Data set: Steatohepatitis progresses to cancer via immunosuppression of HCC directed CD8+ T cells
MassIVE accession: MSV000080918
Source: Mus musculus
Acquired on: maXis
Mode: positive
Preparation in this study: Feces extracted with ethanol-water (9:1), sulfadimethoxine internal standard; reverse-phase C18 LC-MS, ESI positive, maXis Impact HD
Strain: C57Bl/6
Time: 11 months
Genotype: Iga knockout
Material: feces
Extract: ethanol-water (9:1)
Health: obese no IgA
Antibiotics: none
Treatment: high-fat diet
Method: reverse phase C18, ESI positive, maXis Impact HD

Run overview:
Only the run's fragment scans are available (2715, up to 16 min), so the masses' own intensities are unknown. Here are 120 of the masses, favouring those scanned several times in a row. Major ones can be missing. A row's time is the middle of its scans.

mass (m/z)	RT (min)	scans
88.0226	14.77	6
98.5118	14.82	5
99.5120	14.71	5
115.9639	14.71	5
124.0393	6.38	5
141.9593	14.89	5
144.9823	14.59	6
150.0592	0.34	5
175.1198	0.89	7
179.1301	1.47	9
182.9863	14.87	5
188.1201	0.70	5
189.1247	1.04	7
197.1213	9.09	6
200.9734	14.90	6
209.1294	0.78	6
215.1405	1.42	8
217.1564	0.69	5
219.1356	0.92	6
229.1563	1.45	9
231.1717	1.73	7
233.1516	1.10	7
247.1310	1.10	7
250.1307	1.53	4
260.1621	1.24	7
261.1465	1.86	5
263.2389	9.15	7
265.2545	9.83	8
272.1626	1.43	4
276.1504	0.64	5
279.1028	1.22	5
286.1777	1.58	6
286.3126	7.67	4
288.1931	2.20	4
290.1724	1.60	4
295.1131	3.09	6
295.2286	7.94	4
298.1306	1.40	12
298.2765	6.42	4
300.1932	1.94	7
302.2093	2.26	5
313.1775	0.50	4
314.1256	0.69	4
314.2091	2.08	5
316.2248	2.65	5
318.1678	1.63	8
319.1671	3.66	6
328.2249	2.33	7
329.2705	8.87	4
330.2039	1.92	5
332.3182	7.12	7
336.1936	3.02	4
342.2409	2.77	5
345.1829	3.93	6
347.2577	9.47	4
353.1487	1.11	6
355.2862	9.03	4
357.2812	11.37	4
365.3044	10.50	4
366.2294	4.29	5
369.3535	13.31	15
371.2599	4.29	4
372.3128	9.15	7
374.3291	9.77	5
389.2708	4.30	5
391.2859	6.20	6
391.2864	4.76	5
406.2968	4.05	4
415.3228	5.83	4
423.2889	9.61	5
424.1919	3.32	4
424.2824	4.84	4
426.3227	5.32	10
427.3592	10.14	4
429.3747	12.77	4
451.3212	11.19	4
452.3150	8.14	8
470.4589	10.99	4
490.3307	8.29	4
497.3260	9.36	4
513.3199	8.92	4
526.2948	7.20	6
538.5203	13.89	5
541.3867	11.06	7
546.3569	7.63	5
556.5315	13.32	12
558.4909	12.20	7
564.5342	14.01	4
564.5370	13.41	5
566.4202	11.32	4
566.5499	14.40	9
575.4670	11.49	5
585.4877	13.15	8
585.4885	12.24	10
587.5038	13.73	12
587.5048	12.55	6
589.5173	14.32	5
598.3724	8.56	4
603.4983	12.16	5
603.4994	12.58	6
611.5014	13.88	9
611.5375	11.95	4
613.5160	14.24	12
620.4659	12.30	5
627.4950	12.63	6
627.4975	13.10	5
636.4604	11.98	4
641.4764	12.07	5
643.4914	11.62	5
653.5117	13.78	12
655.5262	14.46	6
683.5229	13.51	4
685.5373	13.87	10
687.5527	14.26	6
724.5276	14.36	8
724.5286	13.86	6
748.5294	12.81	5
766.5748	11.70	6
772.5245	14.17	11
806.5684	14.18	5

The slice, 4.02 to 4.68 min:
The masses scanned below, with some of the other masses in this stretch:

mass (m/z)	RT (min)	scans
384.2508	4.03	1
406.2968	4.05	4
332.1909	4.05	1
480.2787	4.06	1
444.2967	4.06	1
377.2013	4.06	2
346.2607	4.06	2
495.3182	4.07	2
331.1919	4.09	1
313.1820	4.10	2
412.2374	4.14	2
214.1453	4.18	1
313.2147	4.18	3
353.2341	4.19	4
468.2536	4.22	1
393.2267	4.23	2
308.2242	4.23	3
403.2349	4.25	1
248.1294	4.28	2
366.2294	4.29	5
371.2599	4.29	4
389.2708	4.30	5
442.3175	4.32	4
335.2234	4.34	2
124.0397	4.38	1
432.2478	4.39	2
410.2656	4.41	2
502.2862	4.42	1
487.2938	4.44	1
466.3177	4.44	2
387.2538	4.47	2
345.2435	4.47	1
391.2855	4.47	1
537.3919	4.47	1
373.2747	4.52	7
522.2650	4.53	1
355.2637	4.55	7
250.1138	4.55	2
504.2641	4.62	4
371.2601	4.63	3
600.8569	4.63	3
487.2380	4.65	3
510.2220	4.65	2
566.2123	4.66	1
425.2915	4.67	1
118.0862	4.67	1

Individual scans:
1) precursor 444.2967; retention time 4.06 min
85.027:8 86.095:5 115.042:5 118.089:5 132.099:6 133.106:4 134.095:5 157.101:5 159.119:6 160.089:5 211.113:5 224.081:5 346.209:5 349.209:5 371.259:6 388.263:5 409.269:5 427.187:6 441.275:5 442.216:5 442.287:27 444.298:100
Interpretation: Fragments with one fitting formula: 157.101 C12H13+. No confident formula. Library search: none.

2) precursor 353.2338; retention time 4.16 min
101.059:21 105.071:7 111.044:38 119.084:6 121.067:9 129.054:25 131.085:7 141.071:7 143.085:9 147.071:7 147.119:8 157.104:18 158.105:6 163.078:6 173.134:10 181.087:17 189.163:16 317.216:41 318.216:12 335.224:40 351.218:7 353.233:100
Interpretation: Ion formula C20H33O5+; adduct and structure open.
Peaks: 353.233 precursor; 335.224 C20H31O4+ loss of H2O; 189.163 C14H21+ loss of C6H12O5; 181.087 C10H13O3+ loss of C10H20O2; 173.134 C13H17+ loss of C7H16O5; 143.085 C11H11+; 141.071 C11H9+; 131.085 C10H11+; 129.054 C6H9O3+; 111.044 C6H7O2+; 105.071 C8H9+; 101.059 C5H9O2+

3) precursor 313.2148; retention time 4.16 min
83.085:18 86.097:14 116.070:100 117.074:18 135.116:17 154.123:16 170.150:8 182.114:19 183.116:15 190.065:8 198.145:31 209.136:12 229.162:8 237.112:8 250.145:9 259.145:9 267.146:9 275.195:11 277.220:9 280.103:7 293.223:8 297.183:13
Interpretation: Likely formula C16H28N2O4 ([M+H]+, ion C16H29N2O4+). A better scan would help confirm this.
Peaks: 297.183 C15H25N2O4+ loss of CH4; 275.195 C13H27N2O4+ loss of C3H2; 250.145 C14H20NO3+; 183.116 C14H15+; 154.123 C9H16NO+ loss of C7H13NO3; 135.116 C10H15+ loss of C6H14N2O4; 116.070 C5H10NO2+ loss of C11H19NO2; 86.097 C5H12N+; 83.085 C6H11+

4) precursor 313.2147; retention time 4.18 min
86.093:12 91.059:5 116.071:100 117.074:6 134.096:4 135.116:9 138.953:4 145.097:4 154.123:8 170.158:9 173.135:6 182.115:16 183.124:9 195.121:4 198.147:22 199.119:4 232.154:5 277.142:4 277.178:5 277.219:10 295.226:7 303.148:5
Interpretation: Best ion formula, uncertain: C16H29N2O4+. A better scan would help confirm this.
Peaks: 232.154 C11H22NO4+ loss of C5H7N; 154.123 C9H16NO+ loss of C7H13NO3; 145.097 C6H13N2O2+ loss of C10H16O2; 135.116 C10H15+ loss of C6H14N2O4; 134.096 C9H12N+ loss of C7H17NO4; 116.071 C5H10NO2+ loss of C11H19NO2

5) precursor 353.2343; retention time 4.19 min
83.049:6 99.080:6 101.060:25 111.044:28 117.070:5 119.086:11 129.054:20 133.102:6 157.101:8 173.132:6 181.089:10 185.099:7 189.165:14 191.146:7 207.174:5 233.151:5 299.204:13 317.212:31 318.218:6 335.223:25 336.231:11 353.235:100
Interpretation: Best ion formula, uncertain: C20H33O5+. A better scan would help confirm this.
Peaks: 353.235 precursor; 335.223 C20H31O4+ loss of H2O; 317.212 C20H29O3+ loss of 2 H2O; 299.204 C20H27O2+ loss of 3 H2O; 207.174 C14H23O+ loss of C6H10O4; 189.165 C14H21+ loss of C6H12O5; 173.132 C13H17+ loss of C7H16O5; 157.101 C12H13+; 133.102 C10H13+; 129.054 C6H9O3+; 119.086 C9H11+; 117.070 C9H9+; 111.044 C6H7O2+; 101.060 C5H9O2+; 99.080 C6H11O+; 83.049 C5H7O+

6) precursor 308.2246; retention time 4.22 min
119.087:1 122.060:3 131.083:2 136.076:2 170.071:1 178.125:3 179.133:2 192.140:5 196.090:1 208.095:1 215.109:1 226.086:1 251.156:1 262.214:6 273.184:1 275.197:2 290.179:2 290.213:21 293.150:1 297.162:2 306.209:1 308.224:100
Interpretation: Likely formula C18H29NO3 ([M+H]+, ion C18H30NO3+).
Structure candidates for C18H29NO3 [M+H]+, most likely first: O=C(O)CC1(CN2CC3(CCCCC3)CC2=O)CCCCC1: 0.30; other: 0.70
Peaks: 308.224 precursor; 290.213 C18H28NO2+ loss of H2O; 273.184 C18H25O2+ loss of H2O + NH3; 262.214 C17H28NO+ loss of CH2O2; 208.095 C11H14NO3+ loss of C7H16; 192.140 C12H18NO+ loss of C6H12O2; 136.076 C8H10NO+ loss of C10H20O2; 122.060 C7H8NO+ loss of C11H22O2; 119.087 C9H11+ loss of C9H19NO3

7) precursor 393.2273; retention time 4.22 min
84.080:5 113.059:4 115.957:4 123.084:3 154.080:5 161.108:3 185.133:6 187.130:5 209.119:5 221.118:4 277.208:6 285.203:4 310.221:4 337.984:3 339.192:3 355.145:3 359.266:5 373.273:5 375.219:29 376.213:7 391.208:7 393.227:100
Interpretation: Mass differences fit 3 H2O to 339.192. Fragments with one fitting formula: 84.080 C5H10N+. Often a marker: 84.080 (lysine or pipecolate immonium); isomers are possible. No confident formula. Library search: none.

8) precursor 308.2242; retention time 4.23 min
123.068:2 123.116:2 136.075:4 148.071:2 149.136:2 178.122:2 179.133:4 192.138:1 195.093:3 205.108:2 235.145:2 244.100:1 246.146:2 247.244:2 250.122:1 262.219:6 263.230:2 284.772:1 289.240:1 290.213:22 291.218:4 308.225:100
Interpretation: Likely formula C18H29NO3 ([M+H]+, ion C18H30NO3+).
Structure candidates for C18H29NO3 [M+H]+, most likely first: O=C(O)CC1(CN2CC3(CCCCC3)CC2=O)CCCCC1: 0.21; 1-hydroxy-12-(5-hydroxy-6-methylpyridin-2-yl)dodecan-6-one, Cc1nc(CCCCCCC(=O)CCCCCO)ccc1O: 0.04; other: 0.75
Peaks: 308.225 precursor; 290.213 C18H28NO2+ loss of H2O; 262.219 C17H28NO+ loss of CH2O2; 192.138 C12H18NO+ loss of C6H12O2; 178.122 C11H16NO+ loss of C7H14O2; 136.075 C8H10NO+ loss of C10H20O2; 123.116 C9H15+ loss of C9H15NO3

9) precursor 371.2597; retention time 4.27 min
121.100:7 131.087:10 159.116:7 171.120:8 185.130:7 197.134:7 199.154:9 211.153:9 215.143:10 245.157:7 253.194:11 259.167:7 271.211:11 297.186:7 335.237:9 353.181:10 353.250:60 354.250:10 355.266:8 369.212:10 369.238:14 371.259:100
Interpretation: Ion formula C24H35O3+; adduct and structure open. May be an in-source fragment.
Peaks: 371.259 precursor; 353.250 C24H33O2+ loss of H2O; 335.237 C24H31O+ loss of 2 H2O; 297.186 C20H25O2+ loss of C4H10O; 259.167 C17H23O2+ loss of C7H12O; 253.194 C19H25+ loss of C5H10O3; 215.143 C15H19O+ loss of C9H16O2; 197.134 C15H17+ loss of C9H18O3; 159.116 C12H15+; 131.087 C10H11+; 121.100 C9H13+

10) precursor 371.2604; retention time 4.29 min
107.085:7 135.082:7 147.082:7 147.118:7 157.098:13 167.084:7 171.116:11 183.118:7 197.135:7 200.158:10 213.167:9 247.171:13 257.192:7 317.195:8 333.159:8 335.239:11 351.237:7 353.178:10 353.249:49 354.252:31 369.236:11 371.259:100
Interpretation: Ion formula C24H35O3+; adduct and structure open.

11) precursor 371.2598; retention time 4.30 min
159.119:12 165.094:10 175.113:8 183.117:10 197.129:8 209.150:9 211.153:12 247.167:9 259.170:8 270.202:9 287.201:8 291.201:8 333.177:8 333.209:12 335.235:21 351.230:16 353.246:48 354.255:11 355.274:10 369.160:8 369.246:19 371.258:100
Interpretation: Ion formula C24H35O3+; adduct and structure open. May be an in-source fragment.

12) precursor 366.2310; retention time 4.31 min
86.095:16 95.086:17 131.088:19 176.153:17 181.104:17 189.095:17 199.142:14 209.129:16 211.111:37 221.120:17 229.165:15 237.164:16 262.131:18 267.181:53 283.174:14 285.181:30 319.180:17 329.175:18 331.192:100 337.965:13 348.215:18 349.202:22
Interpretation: Best ion formula, uncertain: C20H32NO5+. Much of the strong signal is not assigned to this ion.

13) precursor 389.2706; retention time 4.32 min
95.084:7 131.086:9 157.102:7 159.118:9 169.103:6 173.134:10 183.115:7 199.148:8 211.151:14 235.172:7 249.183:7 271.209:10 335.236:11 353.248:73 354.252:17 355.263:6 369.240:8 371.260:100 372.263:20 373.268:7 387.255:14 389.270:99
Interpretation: Ion formula C24H37O4+; adduct and structure open. Likely class: Steroids and steroid derivatives.
Peaks: 389.270 precursor; 371.260 C24H35O3+ loss of H2O; 353.248 C24H33O2+ loss of 2 H2O; 335.236 C24H31O+ loss of 3 H2O; 249.183 C16H25O2+ loss of C8H12O2; 235.172 C15H23O2+ loss of C9H14O2; 199.148 C15H19+ loss of C9H18O4; 173.134 C13H17+; 159.118 C12H15+; 157.102 C12H13+; 131.086 C10H11+; 95.084 C7H11+

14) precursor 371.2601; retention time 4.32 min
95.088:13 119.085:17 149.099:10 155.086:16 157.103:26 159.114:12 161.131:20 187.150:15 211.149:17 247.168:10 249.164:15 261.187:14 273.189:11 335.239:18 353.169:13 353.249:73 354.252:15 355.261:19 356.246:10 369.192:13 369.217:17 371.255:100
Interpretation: Ion formula C24H35O3+; adduct and structure open. May be an in-source fragment.

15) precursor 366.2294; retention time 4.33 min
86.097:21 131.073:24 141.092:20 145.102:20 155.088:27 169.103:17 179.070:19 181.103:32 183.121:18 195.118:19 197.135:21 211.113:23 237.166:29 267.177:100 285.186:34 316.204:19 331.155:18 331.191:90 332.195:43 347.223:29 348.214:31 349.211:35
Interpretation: Best ion formula, uncertain: C20H32NO5+.
Peaks: 348.214 C20H30NO4+ loss of H2O; 331.191 C20H27O4+ loss of H2O + NH3; 285.186 C19H25O2+; 267.177 C19H23O+; 237.166 C18H21+; 195.118 C15H15+; 181.103 C14H13+; 179.070 C10H11O3+ loss of C10H21NO2; 145.102 C11H13+; 141.092 C8H13O2+

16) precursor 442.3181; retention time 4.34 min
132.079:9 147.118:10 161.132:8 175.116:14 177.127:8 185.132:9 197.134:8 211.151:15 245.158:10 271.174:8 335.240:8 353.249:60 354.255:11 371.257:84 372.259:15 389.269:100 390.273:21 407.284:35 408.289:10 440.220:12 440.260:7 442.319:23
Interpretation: Likely formula C24H40O6 ([M+NH4]+, ion C24H44NO6+).
Structure candidates for C24H40O6 [M+NH4]+, most likely first: CC(CCC(=O)O)C1CCC2C3C(O)CC4(O)CC(O)CCC4(C)C3CC(O)C12C: 0.06; CC(CCC(=O)O)C1(O)CCC2C3C(O)CC4CC(O)CCC4(C)C3CC(O)C21C: 0.04; CC(CCC(=O)O)C1CCC2C3C(O)C(O)C4CC(O)CCC4(C)C3CC(O)C12C: 0.04; other: 0.86
Peaks: 442.319 precursor; 389.269 C24H37O4+ loss of 2 H2O + NH3; 371.257 C24H35O3+; 353.249 C24H33O2+; 197.134 C15H17+; 185.132 C14H17+; 177.127 C12H17O+; 161.132 C12H17+; 147.118 C11H15+

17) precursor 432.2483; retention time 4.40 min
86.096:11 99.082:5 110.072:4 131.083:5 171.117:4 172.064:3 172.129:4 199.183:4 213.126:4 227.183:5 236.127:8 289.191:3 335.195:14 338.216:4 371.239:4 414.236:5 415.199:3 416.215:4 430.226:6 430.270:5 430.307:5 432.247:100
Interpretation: Best ion formula, uncertain: C21H35N3NaO5+. A better scan would help confirm this.
Peaks: 432.247 precursor; 416.215 C20H31N3NaO5+ loss of CH4; 414.236 C21H33N3NaO4+ loss of H2O; 171.117 C13H15+; 99.082 C6H11O+; 86.096 C5H12N+

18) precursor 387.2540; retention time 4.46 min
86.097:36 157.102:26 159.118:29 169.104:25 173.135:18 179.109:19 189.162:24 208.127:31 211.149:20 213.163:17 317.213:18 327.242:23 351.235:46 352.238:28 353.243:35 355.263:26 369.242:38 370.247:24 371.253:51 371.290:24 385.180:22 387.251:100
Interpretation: Mass differences fit H2O to 369.242. Fragments with one fitting formula: 159.118 C12H15+, 157.102 C12H13+, 86.097 C5H12N+. Often a marker: 86.097 (leucine or isoleucine immonium); isomers are possible. No confident formula. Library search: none.

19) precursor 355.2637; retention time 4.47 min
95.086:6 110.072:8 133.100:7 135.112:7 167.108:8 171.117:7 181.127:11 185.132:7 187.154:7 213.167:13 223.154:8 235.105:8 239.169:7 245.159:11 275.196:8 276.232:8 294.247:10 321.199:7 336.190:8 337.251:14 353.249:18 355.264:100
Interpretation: Best ion formula, uncertain: C24H35O2+.

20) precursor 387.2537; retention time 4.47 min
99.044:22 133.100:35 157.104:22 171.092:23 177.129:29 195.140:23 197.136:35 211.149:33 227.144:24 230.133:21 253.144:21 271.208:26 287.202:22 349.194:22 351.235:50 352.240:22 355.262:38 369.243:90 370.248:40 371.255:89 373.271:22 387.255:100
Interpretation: Precursor ion composition C24H35O4+; no structure assigned.
Peaks: 387.255 precursor; 369.243 C24H33O3+ loss of H2O; 351.235 C24H31O2+ loss of 2 H2O; 287.202 C19H27O2+ loss of C5H8O2; 271.208 C19H27O+ loss of C5H8O3; 253.144 C14H21O4+ loss of C10H14; 227.144 C16H19O+ loss of C8H16O3; 211.149 C16H19+ loss of C8H16O4; 195.140 C12H19O2+ loss of C12H16O2; 177.129 C12H17O+; 133.100 C10H13+; 99.044 C5H7O2+

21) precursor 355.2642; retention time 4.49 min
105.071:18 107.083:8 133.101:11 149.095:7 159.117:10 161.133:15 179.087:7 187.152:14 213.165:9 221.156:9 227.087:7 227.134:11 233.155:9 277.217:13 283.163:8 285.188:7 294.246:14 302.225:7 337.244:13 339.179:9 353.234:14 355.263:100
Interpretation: Ion formula C24H35O2+; adduct and structure open. A better scan would help confirm this.

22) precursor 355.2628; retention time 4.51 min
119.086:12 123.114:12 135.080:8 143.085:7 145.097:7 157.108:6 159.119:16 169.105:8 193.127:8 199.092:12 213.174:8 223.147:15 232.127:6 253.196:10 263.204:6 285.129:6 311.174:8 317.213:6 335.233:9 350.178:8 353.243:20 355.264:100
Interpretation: Ion formula C24H35O2+; adduct and structure open. A better scan would help confirm this.

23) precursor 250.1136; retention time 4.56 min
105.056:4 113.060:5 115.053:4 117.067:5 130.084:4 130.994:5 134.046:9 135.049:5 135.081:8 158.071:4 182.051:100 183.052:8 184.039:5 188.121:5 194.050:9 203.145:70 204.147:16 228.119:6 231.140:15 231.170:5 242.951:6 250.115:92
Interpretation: Tentatively N-(3-methylbut-2-enyl)-2-methylsulfanyl-7H-purin-6-amine, CSc1nc(NCC=C(C)C)c2[nH]cnc2n1 (C11H15N5S, [M+H]+).

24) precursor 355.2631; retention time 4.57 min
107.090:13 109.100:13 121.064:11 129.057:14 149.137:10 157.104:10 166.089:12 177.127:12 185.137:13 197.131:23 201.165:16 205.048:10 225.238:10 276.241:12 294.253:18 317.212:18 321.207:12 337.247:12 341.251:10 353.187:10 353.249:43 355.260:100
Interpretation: Ion formula C24H35O2+; adduct and structure open. A better scan would help confirm this.

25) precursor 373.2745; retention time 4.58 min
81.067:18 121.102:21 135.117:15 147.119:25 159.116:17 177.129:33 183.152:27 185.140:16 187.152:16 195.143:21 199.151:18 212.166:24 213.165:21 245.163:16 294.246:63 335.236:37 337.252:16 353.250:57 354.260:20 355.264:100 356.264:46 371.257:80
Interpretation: Ion formula C24H37O3+; adduct and structure open.

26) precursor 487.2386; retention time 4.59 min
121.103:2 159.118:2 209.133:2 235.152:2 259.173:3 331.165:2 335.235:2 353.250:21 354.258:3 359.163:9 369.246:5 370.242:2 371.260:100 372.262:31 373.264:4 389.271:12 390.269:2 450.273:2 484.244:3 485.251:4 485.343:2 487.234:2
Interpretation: Likely formula C24H38O8S ([M+H]+, ion C24H39O8S+).
Structure candidates for C24H38O8S [M+H]+, most likely first: CC(CCC(=O)O)C1CCC2C3C(OS(=O)(=O)O)CC4CC(=O)CCC4(C)C3CC(O)C12C: 0.32; CC(CCC(=O)O)C1CCC2C3C(O)CC4CC(=O)CCC4(C)C3CC(OS(=O)(=O)O)C12C (in silico): 0.04; CC(CCC(=O)O)C1CCC2C3C(O)C=C4CC(OS(=O)(=O)O)CCC4(C)C3CC(O)C12C (in silico): 0.03; other: 0.61
Peaks: 487.234 precursor; 389.271 C24H37O4+ loss of H2O4S; 371.260 C21H39O3S+ loss of C3O5; 353.250 C21H37O2S+ loss of C3H2O6

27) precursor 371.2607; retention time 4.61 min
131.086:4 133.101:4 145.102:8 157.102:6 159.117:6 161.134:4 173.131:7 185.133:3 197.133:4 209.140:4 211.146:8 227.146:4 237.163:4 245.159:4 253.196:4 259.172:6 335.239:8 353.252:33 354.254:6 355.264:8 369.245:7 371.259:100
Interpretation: Ion formula C24H35O3+; adduct and structure open. Likely class: Steroids and steroid derivatives.
Peaks: 371.259 precursor; 335.239 C24H31O+ loss of 2 H2O; 259.172 C17H23O2+ loss of C7H12O; 253.196 C19H25+ loss of C5H10O3; 237.163 C18H21+ loss of C6H14O3; 211.146 C16H19+ loss of C8H16O3; 197.133 C15H17+ loss of C9H18O3; 185.133 C14H17+ loss of C10H18O3; 173.131 C13H17+ loss of C11H18O3; 161.134 C12H17+; 159.117 C12H15+; 157.102 C12H13+; 145.102 C11H13+; 133.101 C10H13+; 131.086 C10H11+

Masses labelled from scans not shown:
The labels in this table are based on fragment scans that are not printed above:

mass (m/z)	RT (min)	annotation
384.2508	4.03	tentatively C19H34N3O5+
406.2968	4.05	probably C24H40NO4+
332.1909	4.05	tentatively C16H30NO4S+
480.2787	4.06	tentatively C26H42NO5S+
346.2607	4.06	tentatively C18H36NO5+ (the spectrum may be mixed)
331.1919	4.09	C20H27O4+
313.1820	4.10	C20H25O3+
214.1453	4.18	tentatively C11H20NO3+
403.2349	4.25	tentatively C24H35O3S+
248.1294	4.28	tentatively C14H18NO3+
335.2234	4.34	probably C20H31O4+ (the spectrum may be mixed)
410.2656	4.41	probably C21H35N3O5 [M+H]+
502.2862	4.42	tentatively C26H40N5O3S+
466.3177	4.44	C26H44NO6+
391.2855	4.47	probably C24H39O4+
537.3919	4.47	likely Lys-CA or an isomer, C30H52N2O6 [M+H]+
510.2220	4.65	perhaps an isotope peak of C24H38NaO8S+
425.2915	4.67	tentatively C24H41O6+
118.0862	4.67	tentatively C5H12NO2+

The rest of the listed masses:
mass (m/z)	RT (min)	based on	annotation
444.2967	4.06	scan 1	unlabelled
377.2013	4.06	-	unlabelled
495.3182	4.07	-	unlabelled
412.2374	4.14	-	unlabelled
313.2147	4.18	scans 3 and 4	probably C16H28N2O4 [M+H]+
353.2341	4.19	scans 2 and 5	C20H33O5+
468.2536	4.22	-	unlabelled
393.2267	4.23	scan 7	unlabelled
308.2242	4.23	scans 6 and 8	probably C18H29NO3 [M+H]+
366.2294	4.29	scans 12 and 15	tentatively C20H32NO5+ (the spectrum may be mixed)
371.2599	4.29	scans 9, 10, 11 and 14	C24H35O3+
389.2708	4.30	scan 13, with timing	probably [M+H-2H2O]+ of the molecule that gives 442.3175 (C24H40O6)
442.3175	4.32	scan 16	probably C24H40O6 [M+NH4]+
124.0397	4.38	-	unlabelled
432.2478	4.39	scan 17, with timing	probably [M+Na]+ of the molecule that gives 410.2656 (C21H35N3O5)
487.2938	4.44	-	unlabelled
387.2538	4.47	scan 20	C24H35O4+
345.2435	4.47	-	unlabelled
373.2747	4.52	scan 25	probably C24H37O3+
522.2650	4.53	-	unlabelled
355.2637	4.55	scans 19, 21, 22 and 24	tentatively C24H35O2+
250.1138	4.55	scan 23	tentatively N-(3-methylbut-2-enyl)-2-methylsulfanyl-7H-purin-6-amine, C11H15N5S [M+H]+
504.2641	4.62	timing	probably [M+NH4]+ of the molecule that gives 487.2380 (C24H38O8S)
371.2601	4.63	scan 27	C24H35O3+
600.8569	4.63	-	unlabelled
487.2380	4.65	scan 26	probably C24H38O8S [M+H]+
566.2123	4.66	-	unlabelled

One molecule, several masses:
- At 4.32 min, 2 masses probably come from one molecule, C24H40O6: 442.3175 [M+NH4]+ and 389.2708 [M+H-2H2O]+.
- At 4.41 min, 2 masses probably come from one molecule, C21H35N3O5: 410.2656 [M+H]+ and 432.2478 [M+Na]+.
- At 4.65 min, 2 masses probably come from one molecule, C24H38O8S: 487.2380 [M+H]+ and 504.2641 [M+NH4]+.